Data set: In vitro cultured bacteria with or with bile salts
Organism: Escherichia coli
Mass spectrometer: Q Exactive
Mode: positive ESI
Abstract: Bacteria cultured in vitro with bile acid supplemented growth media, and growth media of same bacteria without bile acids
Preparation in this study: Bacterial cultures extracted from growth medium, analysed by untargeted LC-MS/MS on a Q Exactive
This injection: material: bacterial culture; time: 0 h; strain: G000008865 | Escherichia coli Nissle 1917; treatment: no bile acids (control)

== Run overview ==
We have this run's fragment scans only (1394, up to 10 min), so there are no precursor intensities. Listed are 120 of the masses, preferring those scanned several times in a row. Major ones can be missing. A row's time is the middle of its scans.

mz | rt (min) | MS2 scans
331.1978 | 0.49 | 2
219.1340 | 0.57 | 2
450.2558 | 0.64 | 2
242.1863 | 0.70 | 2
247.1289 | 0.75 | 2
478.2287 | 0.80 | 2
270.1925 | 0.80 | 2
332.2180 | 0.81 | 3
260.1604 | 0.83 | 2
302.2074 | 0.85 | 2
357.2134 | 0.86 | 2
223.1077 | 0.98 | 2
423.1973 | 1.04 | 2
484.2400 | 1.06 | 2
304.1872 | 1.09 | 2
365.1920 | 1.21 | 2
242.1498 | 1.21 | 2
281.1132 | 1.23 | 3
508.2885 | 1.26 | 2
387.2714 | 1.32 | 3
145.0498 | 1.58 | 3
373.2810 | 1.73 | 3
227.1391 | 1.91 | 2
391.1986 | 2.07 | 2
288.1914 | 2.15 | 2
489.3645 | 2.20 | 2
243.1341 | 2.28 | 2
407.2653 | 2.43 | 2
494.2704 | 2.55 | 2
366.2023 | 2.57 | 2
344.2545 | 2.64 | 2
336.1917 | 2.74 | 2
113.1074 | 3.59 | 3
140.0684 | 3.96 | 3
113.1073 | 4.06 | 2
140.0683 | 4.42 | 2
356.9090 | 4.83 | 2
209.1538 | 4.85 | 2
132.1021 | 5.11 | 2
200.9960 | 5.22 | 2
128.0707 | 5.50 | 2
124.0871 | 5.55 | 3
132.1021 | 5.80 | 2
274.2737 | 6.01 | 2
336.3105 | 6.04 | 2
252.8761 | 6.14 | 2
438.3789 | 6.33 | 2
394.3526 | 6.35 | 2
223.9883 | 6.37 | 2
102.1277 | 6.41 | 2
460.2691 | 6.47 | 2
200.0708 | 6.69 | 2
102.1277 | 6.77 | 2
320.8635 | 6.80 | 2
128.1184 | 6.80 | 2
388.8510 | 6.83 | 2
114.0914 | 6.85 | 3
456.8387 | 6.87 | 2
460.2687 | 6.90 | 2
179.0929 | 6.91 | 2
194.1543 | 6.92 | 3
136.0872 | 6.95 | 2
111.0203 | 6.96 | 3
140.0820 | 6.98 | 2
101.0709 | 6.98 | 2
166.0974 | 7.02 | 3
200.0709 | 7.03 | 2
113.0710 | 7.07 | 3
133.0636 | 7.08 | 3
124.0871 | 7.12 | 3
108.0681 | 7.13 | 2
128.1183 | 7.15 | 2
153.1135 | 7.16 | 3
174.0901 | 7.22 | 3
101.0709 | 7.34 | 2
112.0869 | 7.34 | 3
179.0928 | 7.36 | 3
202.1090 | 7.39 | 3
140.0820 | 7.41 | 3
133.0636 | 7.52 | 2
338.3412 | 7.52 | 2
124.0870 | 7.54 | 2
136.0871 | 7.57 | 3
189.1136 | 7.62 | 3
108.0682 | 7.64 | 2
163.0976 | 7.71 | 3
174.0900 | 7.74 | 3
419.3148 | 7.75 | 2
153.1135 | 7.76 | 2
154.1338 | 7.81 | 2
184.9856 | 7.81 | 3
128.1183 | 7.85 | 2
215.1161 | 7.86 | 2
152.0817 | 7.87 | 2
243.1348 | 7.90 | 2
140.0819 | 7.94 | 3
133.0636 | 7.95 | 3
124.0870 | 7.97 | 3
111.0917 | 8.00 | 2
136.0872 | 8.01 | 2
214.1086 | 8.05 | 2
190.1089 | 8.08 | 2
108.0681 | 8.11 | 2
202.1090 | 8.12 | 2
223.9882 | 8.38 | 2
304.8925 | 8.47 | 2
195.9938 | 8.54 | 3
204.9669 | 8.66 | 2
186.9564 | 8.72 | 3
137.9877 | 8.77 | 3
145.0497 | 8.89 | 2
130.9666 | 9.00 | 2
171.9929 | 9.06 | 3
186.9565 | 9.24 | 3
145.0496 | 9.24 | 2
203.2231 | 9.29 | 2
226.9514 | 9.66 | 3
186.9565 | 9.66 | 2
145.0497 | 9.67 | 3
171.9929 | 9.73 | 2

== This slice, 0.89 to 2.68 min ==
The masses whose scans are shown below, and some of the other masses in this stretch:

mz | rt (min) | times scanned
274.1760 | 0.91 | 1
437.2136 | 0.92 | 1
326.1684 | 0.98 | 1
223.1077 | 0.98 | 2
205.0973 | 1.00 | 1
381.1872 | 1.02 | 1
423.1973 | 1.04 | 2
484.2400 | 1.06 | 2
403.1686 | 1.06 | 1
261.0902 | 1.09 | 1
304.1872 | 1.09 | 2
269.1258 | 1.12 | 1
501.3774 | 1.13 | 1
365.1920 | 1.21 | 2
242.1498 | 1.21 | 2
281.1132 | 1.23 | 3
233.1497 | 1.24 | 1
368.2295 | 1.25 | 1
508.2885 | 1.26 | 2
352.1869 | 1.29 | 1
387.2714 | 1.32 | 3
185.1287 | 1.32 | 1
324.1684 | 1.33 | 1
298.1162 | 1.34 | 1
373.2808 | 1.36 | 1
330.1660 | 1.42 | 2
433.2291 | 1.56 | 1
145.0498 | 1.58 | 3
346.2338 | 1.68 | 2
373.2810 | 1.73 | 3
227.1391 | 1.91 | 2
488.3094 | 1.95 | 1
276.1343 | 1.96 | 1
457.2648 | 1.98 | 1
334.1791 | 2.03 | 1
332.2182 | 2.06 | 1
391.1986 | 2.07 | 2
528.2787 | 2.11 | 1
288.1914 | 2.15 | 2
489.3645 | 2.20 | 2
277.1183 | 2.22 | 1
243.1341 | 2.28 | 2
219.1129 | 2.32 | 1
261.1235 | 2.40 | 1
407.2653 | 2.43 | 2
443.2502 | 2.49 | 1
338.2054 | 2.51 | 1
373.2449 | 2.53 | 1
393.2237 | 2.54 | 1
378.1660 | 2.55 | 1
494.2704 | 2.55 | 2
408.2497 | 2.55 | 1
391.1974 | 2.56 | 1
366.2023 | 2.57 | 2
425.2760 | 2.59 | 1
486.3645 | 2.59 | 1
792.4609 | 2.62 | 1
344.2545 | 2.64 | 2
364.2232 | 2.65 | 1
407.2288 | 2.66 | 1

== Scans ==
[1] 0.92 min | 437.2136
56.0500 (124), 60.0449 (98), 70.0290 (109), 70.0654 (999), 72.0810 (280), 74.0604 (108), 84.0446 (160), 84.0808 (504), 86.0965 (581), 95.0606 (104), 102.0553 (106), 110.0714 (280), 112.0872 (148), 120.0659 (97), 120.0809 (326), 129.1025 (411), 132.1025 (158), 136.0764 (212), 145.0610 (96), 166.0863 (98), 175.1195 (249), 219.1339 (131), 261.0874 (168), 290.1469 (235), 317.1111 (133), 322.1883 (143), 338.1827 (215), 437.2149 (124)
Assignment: [M+H]+ of C19H28N6O6; a weak lead is phenylalanylaspartylarginine, NC(N)=NCCCC(NC(=O)C(CC(=O)O)NC(=O)C(N)Cc1ccccc1)C(=O)O or something close to it. Estimated probability 0.51.
Fragment ions: 56.0500 C3H6N+ | 60.0449 C2H6NO+ | 70.0290 C3H4NO+ | 70.0654 C4H8N+ | 72.0810 C4H10N+ | 74.0604 C3H8NO+ | 84.0446 C4H6NO+ | 84.0808 C5H10N+ | 86.0965 C5H12N+ | 95.0606 C5H7N2+ | 102.0553 C4H8NO2+ | 110.0714 C5H8N3+ | 112.0872 C5H10N3+ | 120.0659 C4H10NO3+ | 120.0809 C8H10N+ | 129.1025 C6H13N2O+ | 132.1025 C6H14NO2+ | 136.0764 C8H10NO+ | 145.0610 C5H9N2O3+ | 166.0863 C9H12NO2+ | 175.1195 C6H15N4O2+ | 219.1339 C9H19N2O4+ | 261.0874 C13H13N2O4+ | 290.1469 C10H20N5O5+ | 317.1111 C14H15N5O4+• | 322.1883 C15H24N5O3+ | 338.1827 C15H24N5O4+ | 437.2149 C19H29N6O6+ precursor

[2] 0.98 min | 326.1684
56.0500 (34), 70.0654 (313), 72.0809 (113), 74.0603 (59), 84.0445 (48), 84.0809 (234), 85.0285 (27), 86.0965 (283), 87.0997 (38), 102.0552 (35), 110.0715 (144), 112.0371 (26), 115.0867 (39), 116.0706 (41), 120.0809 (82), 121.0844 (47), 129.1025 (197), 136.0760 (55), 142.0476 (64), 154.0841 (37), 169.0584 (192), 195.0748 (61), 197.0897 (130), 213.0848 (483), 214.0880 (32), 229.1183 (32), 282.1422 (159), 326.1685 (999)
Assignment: Ion C13H25N3NaO5+, likely [M+Na]+ of C13H25N3O5; structure open. Estimated probability 0.94.
Fragment ions: 56.0500 C3H6N+ | 70.0654 C4H8N+ | 72.0809 C4H10N+ | 74.0603 C3H8NO+ | 84.0445 C4H6NO+ | 84.0809 C5H10N+ | 85.0285 C4H5O2+ | 86.0965 C5H12N+ | 102.0552 C4H8NO2+ | 110.0715 C5H8N3+ | 112.0371 C3H7NNaO2+ | 115.0867 C5H11N2O+ | 116.0706 C5H10NO2+ | 120.0809 C8H10N+ | 129.1025 C6H13N2O+ | 136.0760 C8H10NO+ | 142.0476 C4H9NNaO3+ | 154.0841 C6H13NNaO2+ | 169.0584 C5H10N2NaO3+ | 195.0748 C7H12N2NaO3+ | 197.0897 C7H14N2NaO3+ | 213.0848 C7H14N2NaO4+ | 229.1183 C10H17N2O4+ | 282.1422 C11H21N3NaO4+ | 326.1685 C13H25N3NaO5+ precursor

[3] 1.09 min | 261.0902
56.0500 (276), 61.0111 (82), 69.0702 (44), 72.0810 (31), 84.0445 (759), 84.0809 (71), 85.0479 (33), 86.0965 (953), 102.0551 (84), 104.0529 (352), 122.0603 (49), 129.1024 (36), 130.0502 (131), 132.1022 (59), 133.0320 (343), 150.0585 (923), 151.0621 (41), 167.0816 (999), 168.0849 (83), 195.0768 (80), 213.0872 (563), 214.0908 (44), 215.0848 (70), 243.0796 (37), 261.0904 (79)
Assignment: Ion C10H17N2O4S+, likely [M+H]+ of C10H16N2O4S; structure open. Estimated probability 0.84.
Fragment ions: 56.0500 C3H6N+ | 61.0111 C2H5S+ | 69.0702 C5H9+ | 84.0445 C4H6NO+ | 84.0809 C5H10N+ | 86.0965 C5H12N+ | 102.0551 C4H8NO2+ | 104.0529 C4H10NS+ | 122.0603 C7H8NO+ | 130.0502 C5H8NO3+ | 132.1022 C6H14NO2+ | 133.0320 C5H9O2S+ | 150.0585 C5H12NO2S+ | 167.0816 C8H11N2O2+ | 195.0768 C9H11N2O3+ | 213.0872 C9H13N2O4+ | 215.0848 C9H15N2O2S+ | 261.0904 C10H17N2O4S+ precursor

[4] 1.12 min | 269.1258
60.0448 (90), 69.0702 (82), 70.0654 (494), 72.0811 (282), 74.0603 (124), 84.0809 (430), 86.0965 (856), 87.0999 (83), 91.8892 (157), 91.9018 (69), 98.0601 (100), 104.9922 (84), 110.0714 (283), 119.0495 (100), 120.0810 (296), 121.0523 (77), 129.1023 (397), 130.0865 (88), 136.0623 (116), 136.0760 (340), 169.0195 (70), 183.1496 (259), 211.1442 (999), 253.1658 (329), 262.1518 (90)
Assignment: Low-mass fragments fit 136.0760 C8H10NO+, 136.0623 C5H6N5+, 130.0865 C6H12NO2+, 129.1023 C6H13N2O+, 120.0810 C8H10N+, 110.0714 C5H8N3+, 98.0601 C5H8NO+, 86.0965 C5H12N+, 84.0809 C5H10N+, 74.0603 C3H8NO+, 72.0811 C4H10N+, 70.0654 C4H8N+, 69.0702 C5H9+, 60.0448 C2H6NO+. Possible markers: 136.0760 (tyrosine immonium), 120.0810 (phenylalanine immonium), 110.0714 (histidine immonium). Formula: undetermined. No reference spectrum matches.

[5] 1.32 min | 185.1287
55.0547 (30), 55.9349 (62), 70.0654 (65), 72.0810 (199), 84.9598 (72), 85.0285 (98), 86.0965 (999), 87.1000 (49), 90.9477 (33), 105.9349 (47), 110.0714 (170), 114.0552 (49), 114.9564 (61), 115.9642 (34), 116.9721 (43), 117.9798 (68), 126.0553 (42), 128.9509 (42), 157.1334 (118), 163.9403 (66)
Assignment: The ion is C9H17N2O2+. Estimated probability 0.93. Class: Carboxylic acids and derivatives. May be an in-source fragment.
Fragment ions: 70.0654 C4H8N+ | 72.0810 C4H10N+ | 85.0285 C4H5O2+ | 86.0965 C5H12N+ | 114.0552 C5H8NO2+ | 126.0553 C6H8NO2+ | 157.1334 C8H17N2O+

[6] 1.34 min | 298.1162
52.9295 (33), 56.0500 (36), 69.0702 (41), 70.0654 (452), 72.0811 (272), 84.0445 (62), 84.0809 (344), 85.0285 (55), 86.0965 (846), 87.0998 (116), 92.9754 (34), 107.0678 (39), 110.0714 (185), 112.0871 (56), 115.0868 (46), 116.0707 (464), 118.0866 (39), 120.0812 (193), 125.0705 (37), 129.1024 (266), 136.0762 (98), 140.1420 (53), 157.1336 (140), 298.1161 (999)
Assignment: The ion is C14H17N3NaO3+. Estimated probability 0.96. Class: Carboxylic acids and derivatives. This ion alone may not settle the call.
Fragment ions: 56.0500 C3H6N+ | 69.0702 C5H9+ | 70.0654 C4H8N+ | 72.0811 C4H10N+ | 84.0445 C4H6NO+ | 84.0809 C5H10N+ | 85.0285 C4H5O2+ | 86.0965 C5H12N+ | 110.0714 C5H8N3+ | 112.0871 C5H10N3+ | 115.0868 C5H11N2O+ | 116.0707 C5H10NO2+ | 118.0866 C5H12NO2+ | 120.0812 C8H10N+ | 125.0705 C6H9N2O+ | 129.1024 C6H13N2O+ | 136.0762 C8H10NO+ | 298.1161 C14H17N3NaO3+ precursor

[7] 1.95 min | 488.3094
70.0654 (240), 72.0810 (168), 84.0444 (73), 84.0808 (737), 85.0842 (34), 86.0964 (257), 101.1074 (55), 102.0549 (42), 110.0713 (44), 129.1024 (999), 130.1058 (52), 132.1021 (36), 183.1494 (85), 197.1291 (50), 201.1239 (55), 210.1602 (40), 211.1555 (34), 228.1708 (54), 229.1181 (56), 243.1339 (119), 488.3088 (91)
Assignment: The ion is C22H42N5O7+. Estimated probability 0.98.
Fragment ions: 70.0654 C4H8N+ | 72.0810 C4H10N+ | 84.0444 C4H6NO+ | 84.0808 C5H10N+ | 86.0964 C5H12N+ | 101.1074 C5H13N2+ | 102.0549 C4H8NO2+ | 110.0713 C5H8N3+ | 129.1024 C6H13N2O+ | 183.1494 C10H19N2O+ | 197.1291 C10H17N2O2+ | 201.1239 C9H17N2O3+ | 228.1708 C11H22N3O2+ | 229.1181 C10H17N2O4+ | 243.1339 C11H19N2O4+ | 488.3088 C22H42N5O7+ precursor

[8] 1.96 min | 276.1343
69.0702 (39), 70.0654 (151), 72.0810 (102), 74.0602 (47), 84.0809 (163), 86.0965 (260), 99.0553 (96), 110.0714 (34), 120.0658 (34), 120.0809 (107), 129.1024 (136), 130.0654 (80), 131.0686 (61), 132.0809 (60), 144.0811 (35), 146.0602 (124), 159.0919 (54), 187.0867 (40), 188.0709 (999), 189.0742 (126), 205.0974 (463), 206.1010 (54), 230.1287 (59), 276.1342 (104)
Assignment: The ion is C14H18N3O3+. Estimated probability 1.00. Class: Carboxylic acids and derivatives.
Fragment ions: 70.0654 C4H8N+ | 72.0810 C4H10N+ | 74.0602 C3H8NO+ | 84.0809 C5H10N+ | 86.0965 C5H12N+ | 99.0553 C4H7N2O+ | 120.0809 C8H10N+ | 129.1024 C6H13N2O+ | 130.0654 C9H8N+ | 132.0809 C9H10N+ | 146.0602 C9H8NO+ | 159.0919 C10H11N2+ | 188.0709 C11H10NO2+ | 205.0974 C11H13N2O2+ | 230.1287 C13H16N3O+ | 276.1342 C14H18N3O3+ precursor

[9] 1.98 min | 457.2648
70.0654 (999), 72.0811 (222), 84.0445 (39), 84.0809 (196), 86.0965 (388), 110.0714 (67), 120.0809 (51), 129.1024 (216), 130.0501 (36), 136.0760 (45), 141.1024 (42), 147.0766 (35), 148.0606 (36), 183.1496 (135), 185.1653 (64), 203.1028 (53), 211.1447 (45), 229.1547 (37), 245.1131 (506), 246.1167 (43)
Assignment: The ion is C21H37N4O7+. Estimated probability 0.99. Class: Polypeptides.
Fragment ions: 70.0654 C4H8N+ | 72.0811 C4H10N+ | 84.0809 C5H10N+ | 86.0965 C5H12N+ | 110.0714 C5H8N3+ | 120.0809 C8H10N+ | 129.1024 C6H13N2O+ | 136.0760 C8H10NO+ | 141.1024 C7H13N2O+ | 183.1496 C10H19N2O+ | 185.1653 C10H21N2O+ | 203.1028 C8H15N2O4+ | 211.1447 C11H19N2O2+ | 245.1131 C10H17N2O5+

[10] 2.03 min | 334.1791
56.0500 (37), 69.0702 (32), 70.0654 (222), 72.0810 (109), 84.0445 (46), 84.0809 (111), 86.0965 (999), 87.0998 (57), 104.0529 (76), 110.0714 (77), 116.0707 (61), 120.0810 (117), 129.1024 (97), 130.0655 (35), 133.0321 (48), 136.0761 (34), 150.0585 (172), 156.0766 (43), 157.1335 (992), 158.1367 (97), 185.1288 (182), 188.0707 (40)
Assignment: Ion C14H28N3O4S+, likely [M+H]+ of C14H27N3O4S; structure open. Estimated probability 0.99.
Fragment ions: 70.0654 C4H8N+ | 72.0810 C4H10N+ | 84.0445 C4H6NO+ | 84.0809 C5H10N+ | 86.0965 C5H12N+ | 104.0529 C4H10NS+ | 110.0714 C5H8N3+ | 116.0707 C5H10NO2+ | 120.0810 C8H10N+ | 129.1024 C6H13N2O+ | 133.0321 C5H9O2S+ | 150.0585 C5H12NO2S+ | 156.0766 C6H10N3O2+ | 157.1335 C8H17N2O+ | 185.1288 C9H17N2O2+

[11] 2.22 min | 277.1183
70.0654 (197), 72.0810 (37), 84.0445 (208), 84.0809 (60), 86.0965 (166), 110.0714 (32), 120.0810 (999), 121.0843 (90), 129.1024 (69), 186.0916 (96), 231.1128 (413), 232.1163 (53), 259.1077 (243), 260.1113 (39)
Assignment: [M+H]+ of C14H16N2O4; a weak lead is 3-(5-benzyl-3,6-dioxopiperazin-2-yl)propanoic acid, O=C(O)CCC1NC(=O)C(Cc2ccccc2)NC1=O or something close to it. Estimated probability 0.65. Class: Carboxylic acids and derivatives.
Fragment ions: 70.0654 C4H8N+ | 84.0445 C4H6NO+ | 84.0809 C5H10N+ | 86.0965 C5H12N+ | 120.0810 C8H10N+ | 129.1024 C6H13N2O+ | 186.0916 C12H12NO+ | 231.1128 C13H15N2O2+ | 259.1077 C14H15N2O3+

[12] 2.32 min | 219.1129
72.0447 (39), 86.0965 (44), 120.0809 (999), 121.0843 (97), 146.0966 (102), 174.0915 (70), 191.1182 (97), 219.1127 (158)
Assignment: The ion is C12H15N2O2+. Estimated probability 1.00.
Ranked candidates for C12H14N2O2 [M+H]+: Cyclo(L-Phe-Ala), CC1NC(=O)C(Cc2ccccc2)NC1=O: 0.46 | other: 0.54
Fragment ions: 120.0809 C8H10N+ | 146.0966 C10H12N+ | 174.0915 C11H12NO+ | 191.1182 C11H15N2O+ | 219.1127 C12H15N2O2+ precursor

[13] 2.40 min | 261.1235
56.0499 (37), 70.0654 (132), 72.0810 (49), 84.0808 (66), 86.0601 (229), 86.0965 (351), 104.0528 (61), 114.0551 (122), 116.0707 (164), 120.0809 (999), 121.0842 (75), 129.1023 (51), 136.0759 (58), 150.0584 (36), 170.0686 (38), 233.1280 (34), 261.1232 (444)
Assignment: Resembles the [M+H-H2O]+ spectrum of Prolylyphenylalanine (O=C(O)C(Cc1ccccc1)N=C(O)C1CCCN1, m/z 245.1285); the precursor differs by +O. That gives C14H17N2O3+. The link is tentative.
Fragment ions: 70.0654 C4H8N+ | 72.0810 C4H10N+ | 86.0601 C4H8NO+ | 86.0965 C5H12N+ | 114.0551 C5H8NO2+ | 120.0809 C8H10N+ | 136.0759 C8H10NO+ | 233.1280 C13H17N2O2+ | 261.1232 C14H17N2O3+ precursor

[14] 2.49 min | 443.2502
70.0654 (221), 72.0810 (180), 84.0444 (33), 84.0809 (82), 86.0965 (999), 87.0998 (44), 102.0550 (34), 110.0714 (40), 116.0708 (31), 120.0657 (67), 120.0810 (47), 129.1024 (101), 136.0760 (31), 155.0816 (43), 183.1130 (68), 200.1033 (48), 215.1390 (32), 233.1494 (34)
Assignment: The ion is C20H35N4O7+. This ion alone may not settle the call. Estimated probability 0.92.
Fragment ions: 70.0654 C4H8N+ | 72.0810 C4H10N+ | 84.0809 C5H10N+ | 86.0965 C5H12N+ | 120.0657 C4H10NO3+ | 120.0810 C8H10N+ | 129.1024 C6H13N2O+ | 155.0816 C7H11N2O2+ | 183.1130 C9H15N2O2+ | 200.1033 C8H14N3O3+

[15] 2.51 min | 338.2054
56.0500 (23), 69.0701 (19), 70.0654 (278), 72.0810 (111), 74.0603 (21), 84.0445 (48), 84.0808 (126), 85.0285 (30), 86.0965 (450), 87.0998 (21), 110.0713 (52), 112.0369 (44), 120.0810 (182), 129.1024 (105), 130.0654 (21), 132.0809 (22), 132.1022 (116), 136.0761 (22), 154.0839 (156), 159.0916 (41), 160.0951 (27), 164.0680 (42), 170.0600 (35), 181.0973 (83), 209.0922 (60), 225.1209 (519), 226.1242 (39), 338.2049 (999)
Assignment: Ion C15H29N3NaO4+, likely [M+Na]+ of C15H29N3O4; structure open. Estimated probability 0.95.
Fragment ions: 56.0500 C3H6N+ | 70.0654 C4H8N+ | 72.0810 C4H10N+ | 84.0445 C4H6NO+ | 84.0808 C5H10N+ | 85.0285 C4H5O2+ | 86.0965 C5H12N+ | 110.0713 C5H8N3+ | 112.0369 C3H7NNaO2+ | 120.0810 C8H10N+ | 129.1024 C6H13N2O+ | 130.0654 C9H8N+ | 132.0809 C9H10N+ | 132.1022 C6H14NO2+ | 136.0761 C8H10NO+ | 154.0839 C6H13NNaO2+ | 159.0916 C10H11N2+ | 164.0680 C7H11NNaO2+ | 170.0600 C11H8NO+ | 181.0973 C9H13N2O2+ | 225.1209 C9H18N2NaO3+ | 338.2049 C15H29N3NaO4+ precursor

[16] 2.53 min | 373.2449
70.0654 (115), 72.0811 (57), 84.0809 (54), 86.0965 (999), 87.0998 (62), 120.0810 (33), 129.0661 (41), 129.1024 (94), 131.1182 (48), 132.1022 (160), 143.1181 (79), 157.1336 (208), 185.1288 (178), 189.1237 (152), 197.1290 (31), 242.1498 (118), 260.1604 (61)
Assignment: Ion C17H33N4O5+, likely [M+H]+ of C17H32N4O5; structure open. Estimated probability 0.98. Class: Polypeptides.
Fragment ions: 70.0654 C4H8N+ | 72.0811 C4H10N+ | 84.0809 C5H10N+ | 86.0965 C5H12N+ | 129.0661 C5H9N2O2+ | 129.1024 C6H13N2O+ | 131.1182 C6H15N2O+ | 132.1022 C6H14NO2+ | 143.1181 C7H15N2O+ | 157.1336 C8H17N2O+ | 185.1288 C9H17N2O2+ | 189.1237 C8H17N2O3+ | 242.1498 C11H20N3O3+ | 260.1604 C11H22N3O4+

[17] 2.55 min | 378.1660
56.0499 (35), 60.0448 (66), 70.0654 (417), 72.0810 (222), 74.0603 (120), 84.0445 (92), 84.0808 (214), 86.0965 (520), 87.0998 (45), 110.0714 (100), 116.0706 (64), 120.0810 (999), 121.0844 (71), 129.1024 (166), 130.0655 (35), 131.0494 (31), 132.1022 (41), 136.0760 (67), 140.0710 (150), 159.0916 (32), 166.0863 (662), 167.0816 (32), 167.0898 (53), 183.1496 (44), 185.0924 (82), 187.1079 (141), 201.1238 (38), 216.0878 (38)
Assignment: Ion C18H24N3O6+, likely [M+H]+ of C18H23N3O6; structure open. Estimated probability 0.75.
Ranked candidates for C18H25N3O7 [M+H-H2O]+: Glu-Thr-Phe, CC(O)C(NC(=O)C(N)CCC(=O)O)C(=O)NC(Cc1ccccc1)C(=O)O: 0.12 | other: 0.88
Fragment ions: 60.0448 C2H6NO+ | 70.0654 C4H8N+ | 72.0810 C4H10N+ | 74.0603 C3H8NO+ | 84.0445 C4H6NO+ | 84.0808 C5H10N+ | 86.0965 C5H12N+ | 110.0714 C5H8N3+ | 116.0706 C5H10NO2+ | 120.0810 C8H10N+ | 129.1024 C6H13N2O+ | 132.1022 C6H14NO2+ | 136.0760 C8H10NO+ | 140.0710 C7H10NO2+ | 166.0863 C9H12NO2+ | 183.1496 C10H19N2O+ | 185.0924 C8H13N2O3+ | 187.1079 C8H15N2O3+

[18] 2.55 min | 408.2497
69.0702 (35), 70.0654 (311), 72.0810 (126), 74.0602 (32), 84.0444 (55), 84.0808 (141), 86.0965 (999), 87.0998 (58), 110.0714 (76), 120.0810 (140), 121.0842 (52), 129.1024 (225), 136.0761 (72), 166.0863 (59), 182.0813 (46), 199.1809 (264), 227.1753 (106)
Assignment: [M+H]+ of C21H33N3O5; a weak lead is Leu-Ile-Tyr, CCC(C)C(NC(=O)C(N)CC(C)C)C(=O)NC(Cc1ccc(O)cc1)C(=O)O or something close to it. Estimated probability 0.52. Class: Polypeptides.
Ranked candidates for C21H33N3O5 [M+H]+: Leu-Ile-Tyr, CCC(C)C(NC(=O)C(N)CC(C)C)C(=O)NC(Cc1ccc(O)cc1)C(=O)O: 0.05 | Leu-Leu-Tyr, CC(C)CC(N)C(=O)NC(CC(C)C)C(=O)NC(Cc1ccc(O)cc1)C(=O)O: 0.05 | Ile-Ile-Tyr, CCC(C)C(N)C(=O)NC(C(=O)NC(Cc1ccc(O)cc1)C(=O)O)C(C)CC: 0.03 | Ile-Leu-Tyr, CCC(C)C(N)C(=O)NC(CC(C)C)C(=O)NC(Cc1ccc(O)cc1)C(=O)O: 0.03 | other: 0.84
Fragment ions: 70.0654 C4H8N+ | 72.0810 C4H10N+ | 84.0444 C4H6NO+ | 84.0808 C5H10N+ | 86.0965 C5H12N+ | 110.0714 C5H8N3+ | 120.0810 C8H10N+ | 129.1024 C6H13N2O+ | 136.0761 C8H10NO+ | 166.0863 C9H12NO2+ | 182.0813 C9H12NO3+ | 199.1809 C11H23N2O+ | 227.1753 C12H23N2O2+

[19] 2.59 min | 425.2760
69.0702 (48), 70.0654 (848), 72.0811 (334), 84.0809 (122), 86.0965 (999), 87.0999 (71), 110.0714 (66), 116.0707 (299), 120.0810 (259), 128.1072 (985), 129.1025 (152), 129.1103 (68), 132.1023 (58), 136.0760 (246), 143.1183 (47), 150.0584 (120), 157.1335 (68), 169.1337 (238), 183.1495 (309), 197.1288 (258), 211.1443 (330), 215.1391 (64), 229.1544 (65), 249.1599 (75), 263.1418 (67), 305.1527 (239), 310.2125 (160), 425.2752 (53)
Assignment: Comes out with scan 18, and the two masses fit one molecule, C21H33N3O5, as [M+H]+ there and [M+NH4]+ here. That would make the ion C21H37N4O5+.
Fragment ions: 69.0702 C5H9+ | 70.0654 C4H8N+ | 72.0811 C4H10N+ | 84.0809 C5H10N+ | 86.0965 C5H12N+ | 110.0714 C5H8N3+ | 116.0707 C5H10NO2+ | 120.0810 C8H10N+ | 128.1072 C7H14NO+ | 129.1025 C6H13N2O+ | 132.1023 C6H14NO2+ | 136.0760 C8H10NO+ | 143.1183 C7H15N2O+ | 157.1335 C8H17N2O+ | 169.1337 C9H17N2O+ | 183.1495 C10H19N2O+ | 197.1288 C10H17N2O2+ | 211.1443 C11H19N2O2+ | 215.1391 C10H19N2O3+ | 229.1544 C11H21N2O3+ | 249.1599 C14H21N2O2+ | 310.2125 C16H28N3O3+ | 425.2752 C21H37N4O5+ precursor

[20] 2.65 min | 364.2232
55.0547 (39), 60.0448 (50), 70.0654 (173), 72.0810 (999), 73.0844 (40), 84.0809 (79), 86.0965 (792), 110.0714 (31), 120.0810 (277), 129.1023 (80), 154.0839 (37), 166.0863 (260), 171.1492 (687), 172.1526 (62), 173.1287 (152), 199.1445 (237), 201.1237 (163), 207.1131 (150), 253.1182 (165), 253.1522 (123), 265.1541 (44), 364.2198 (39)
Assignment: Ion C19H30N3O4+, likely [M+H]+ of C19H29N3O4; structure open. Estimated probability 0.98.
Ranked candidates for C19H29N3O4 [M+H]+: Val-Val-Phe, CC(C)C(N)C(=O)NC(C(=O)NC(Cc1ccccc1)C(=O)O)C(C)C: 0.10 | other: 0.90
Fragment ions: 60.0448 C2H6NO+ | 70.0654 C4H8N+ | 72.0810 C4H10N+ | 84.0809 C5H10N+ | 86.0965 C5H12N+ | 120.0810 C8H10N+ | 129.1023 C6H13N2O+ | 166.0863 C9H12NO2+ | 171.1492 C9H19N2O+ | 173.1287 C8H17N2O2+ | 199.1445 C10H19N2O2+ | 201.1237 C9H17N2O3+ | 207.1131 C11H15N2O2+ | 253.1182 C12H17N2O4+ | 265.1541 C14H21N2O3+ | 364.2198 C19H30N3O4+ precursor

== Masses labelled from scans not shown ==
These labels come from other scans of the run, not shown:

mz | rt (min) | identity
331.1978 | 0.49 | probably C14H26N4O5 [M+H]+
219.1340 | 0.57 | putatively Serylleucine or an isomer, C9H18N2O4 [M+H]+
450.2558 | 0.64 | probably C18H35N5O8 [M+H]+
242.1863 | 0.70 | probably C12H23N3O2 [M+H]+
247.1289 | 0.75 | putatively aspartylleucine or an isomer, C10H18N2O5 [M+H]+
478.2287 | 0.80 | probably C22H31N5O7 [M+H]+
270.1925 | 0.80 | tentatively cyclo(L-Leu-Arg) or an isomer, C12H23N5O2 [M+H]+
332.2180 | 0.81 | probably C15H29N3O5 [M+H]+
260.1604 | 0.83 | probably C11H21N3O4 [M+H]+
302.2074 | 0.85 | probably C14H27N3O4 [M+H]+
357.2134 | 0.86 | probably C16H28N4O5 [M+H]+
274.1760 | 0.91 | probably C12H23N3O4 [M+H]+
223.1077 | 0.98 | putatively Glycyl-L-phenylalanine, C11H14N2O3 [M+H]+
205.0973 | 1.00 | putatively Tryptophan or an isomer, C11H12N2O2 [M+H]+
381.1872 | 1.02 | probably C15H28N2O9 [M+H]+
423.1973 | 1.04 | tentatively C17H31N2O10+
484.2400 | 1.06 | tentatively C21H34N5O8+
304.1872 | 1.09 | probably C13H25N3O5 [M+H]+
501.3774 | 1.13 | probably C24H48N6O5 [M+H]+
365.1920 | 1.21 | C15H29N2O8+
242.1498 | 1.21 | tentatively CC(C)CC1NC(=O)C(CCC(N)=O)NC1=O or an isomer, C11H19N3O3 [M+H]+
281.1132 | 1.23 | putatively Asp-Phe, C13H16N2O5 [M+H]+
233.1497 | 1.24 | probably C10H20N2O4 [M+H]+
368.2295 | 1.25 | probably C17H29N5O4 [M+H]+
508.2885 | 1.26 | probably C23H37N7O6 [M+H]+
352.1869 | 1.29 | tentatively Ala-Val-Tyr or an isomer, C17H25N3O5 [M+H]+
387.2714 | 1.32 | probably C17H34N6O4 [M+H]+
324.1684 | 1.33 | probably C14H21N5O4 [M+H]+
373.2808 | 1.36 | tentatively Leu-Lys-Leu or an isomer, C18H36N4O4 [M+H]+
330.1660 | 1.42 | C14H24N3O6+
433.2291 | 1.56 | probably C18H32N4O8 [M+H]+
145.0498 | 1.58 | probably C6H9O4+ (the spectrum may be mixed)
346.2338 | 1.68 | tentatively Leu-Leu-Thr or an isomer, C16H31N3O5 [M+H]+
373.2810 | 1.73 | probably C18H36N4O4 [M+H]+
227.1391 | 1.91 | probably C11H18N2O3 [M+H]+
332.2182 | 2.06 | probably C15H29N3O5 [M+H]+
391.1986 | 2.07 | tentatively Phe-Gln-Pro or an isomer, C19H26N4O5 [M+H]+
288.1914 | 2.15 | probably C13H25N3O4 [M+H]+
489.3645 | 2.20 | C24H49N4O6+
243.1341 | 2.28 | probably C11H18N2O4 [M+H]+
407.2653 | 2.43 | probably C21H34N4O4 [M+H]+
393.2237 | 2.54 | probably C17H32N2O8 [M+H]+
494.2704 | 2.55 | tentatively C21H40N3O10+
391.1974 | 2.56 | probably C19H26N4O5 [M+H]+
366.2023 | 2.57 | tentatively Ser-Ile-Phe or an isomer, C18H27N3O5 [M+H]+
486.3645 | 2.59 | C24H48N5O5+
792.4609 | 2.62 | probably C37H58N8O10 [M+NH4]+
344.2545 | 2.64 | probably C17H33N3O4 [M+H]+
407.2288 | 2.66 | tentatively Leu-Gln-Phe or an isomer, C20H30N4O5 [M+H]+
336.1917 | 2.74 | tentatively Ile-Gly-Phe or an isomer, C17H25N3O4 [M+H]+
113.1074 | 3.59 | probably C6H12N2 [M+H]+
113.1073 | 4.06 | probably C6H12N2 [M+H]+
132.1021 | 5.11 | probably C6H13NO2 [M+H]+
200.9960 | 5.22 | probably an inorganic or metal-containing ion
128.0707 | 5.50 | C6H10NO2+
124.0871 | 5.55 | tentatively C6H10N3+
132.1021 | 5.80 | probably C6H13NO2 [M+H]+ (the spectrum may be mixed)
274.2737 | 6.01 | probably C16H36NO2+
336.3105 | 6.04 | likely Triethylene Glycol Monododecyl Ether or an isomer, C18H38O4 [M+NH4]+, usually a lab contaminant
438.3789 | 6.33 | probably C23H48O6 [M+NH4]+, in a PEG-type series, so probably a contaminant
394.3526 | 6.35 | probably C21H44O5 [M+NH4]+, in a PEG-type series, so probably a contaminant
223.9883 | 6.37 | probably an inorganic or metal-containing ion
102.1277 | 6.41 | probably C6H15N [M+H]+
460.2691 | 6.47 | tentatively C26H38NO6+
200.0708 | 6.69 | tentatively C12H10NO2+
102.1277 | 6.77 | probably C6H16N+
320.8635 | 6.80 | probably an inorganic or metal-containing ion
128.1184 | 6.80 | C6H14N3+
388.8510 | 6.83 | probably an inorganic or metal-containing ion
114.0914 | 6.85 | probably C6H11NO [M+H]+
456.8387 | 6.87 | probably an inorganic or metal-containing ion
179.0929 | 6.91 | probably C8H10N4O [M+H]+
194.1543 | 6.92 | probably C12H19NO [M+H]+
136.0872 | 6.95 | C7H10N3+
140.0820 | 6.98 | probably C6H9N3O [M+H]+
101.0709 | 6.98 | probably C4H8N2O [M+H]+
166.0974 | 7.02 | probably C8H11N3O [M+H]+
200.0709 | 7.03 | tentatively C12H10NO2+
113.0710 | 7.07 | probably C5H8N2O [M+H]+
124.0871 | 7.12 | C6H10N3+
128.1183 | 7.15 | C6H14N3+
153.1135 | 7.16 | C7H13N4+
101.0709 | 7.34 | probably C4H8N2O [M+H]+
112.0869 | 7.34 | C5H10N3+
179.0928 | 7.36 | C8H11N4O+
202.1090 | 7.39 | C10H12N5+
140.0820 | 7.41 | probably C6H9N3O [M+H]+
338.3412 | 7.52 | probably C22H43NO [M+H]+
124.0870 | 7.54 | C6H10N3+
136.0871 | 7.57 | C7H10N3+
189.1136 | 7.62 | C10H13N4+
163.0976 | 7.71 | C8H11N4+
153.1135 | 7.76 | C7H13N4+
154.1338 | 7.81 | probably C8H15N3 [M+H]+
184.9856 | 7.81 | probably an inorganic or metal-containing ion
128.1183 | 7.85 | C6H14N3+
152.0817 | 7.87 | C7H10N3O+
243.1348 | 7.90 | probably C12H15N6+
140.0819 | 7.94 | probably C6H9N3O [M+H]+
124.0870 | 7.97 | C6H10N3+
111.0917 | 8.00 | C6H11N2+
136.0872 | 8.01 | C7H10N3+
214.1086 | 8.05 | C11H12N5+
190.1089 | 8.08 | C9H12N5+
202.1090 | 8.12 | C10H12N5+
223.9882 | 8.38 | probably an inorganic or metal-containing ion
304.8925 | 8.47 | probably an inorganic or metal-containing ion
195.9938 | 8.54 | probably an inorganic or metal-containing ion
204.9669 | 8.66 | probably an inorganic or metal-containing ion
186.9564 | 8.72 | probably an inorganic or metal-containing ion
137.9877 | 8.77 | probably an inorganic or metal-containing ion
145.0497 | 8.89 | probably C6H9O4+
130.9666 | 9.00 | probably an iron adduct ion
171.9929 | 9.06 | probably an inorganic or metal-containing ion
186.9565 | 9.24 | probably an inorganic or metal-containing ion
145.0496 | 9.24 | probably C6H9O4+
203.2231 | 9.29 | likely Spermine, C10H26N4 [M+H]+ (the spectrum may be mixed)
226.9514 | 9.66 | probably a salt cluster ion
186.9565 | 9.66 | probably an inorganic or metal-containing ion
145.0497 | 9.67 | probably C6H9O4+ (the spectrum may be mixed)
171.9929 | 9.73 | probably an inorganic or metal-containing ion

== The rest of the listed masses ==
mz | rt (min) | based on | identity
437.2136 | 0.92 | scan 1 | tentatively phenylalanylaspartylarginine or an isomer, C19H28N6O6 [M+H]+
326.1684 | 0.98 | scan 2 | probably C13H25N3O5 [M+Na]+
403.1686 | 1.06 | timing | probably [M+Na]+ of the molecule that gives 381.1872 (C15H28N2O9)
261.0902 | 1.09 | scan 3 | probably C10H16N2O4S [M+H]+
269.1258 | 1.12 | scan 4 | unassigned
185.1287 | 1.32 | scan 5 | C9H17N2O2+
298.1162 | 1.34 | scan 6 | probably C14H17N3NaO3+
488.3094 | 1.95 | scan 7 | C22H42N5O7+
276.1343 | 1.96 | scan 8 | C14H18N3O3+
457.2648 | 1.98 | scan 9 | C21H37N4O7+
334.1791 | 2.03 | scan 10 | probably C14H27N3O4S [M+H]+
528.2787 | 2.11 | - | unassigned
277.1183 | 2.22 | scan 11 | tentatively 3-(5-benzyl-3,6-dioxopiperazin-2-yl)propanoic acid or an isomer, C14H16N2O4 [M+H]+
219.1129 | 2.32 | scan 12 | C12H15N2O2+
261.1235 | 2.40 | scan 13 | C14H17N2O3+
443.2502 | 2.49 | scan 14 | probably C20H35N4O7+
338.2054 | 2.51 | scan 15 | probably C15H29N3O4 [M+Na]+
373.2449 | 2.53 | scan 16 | probably C17H32N4O5 [M+H]+
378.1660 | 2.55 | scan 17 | probably C18H23N3O6 [M+H]+
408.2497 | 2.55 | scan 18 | tentatively Leu-Ile-Tyr or an isomer, C21H33N3O5 [M+H]+
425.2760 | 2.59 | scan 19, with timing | probably [M+NH4]+ of the molecule that gives 408.2497 (tentatively Leu-Ile-Tyr or an isomer)
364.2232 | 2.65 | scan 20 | probably C19H29N3O4 [M+H]+
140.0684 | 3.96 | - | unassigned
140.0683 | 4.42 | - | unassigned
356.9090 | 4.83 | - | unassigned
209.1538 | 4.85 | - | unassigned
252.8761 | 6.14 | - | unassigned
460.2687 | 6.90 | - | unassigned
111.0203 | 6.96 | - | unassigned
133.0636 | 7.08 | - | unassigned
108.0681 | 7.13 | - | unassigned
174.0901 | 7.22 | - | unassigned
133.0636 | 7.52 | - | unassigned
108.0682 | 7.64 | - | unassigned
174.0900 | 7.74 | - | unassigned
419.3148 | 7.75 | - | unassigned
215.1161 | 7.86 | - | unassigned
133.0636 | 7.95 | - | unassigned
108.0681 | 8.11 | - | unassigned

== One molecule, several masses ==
- At 1.02 min, 2 masses probably come from one molecule, C15H28N2O9: 381.1872 [M+H]+ and 403.1686 [M+Na]+.
- At 2.55 min, 2 masses probably come from one molecule, tentatively Leu-Ile-Tyr or an isomer (C21H33N3O5): 408.2497 [M+H]+ and 425.2760 [M+NH4]+.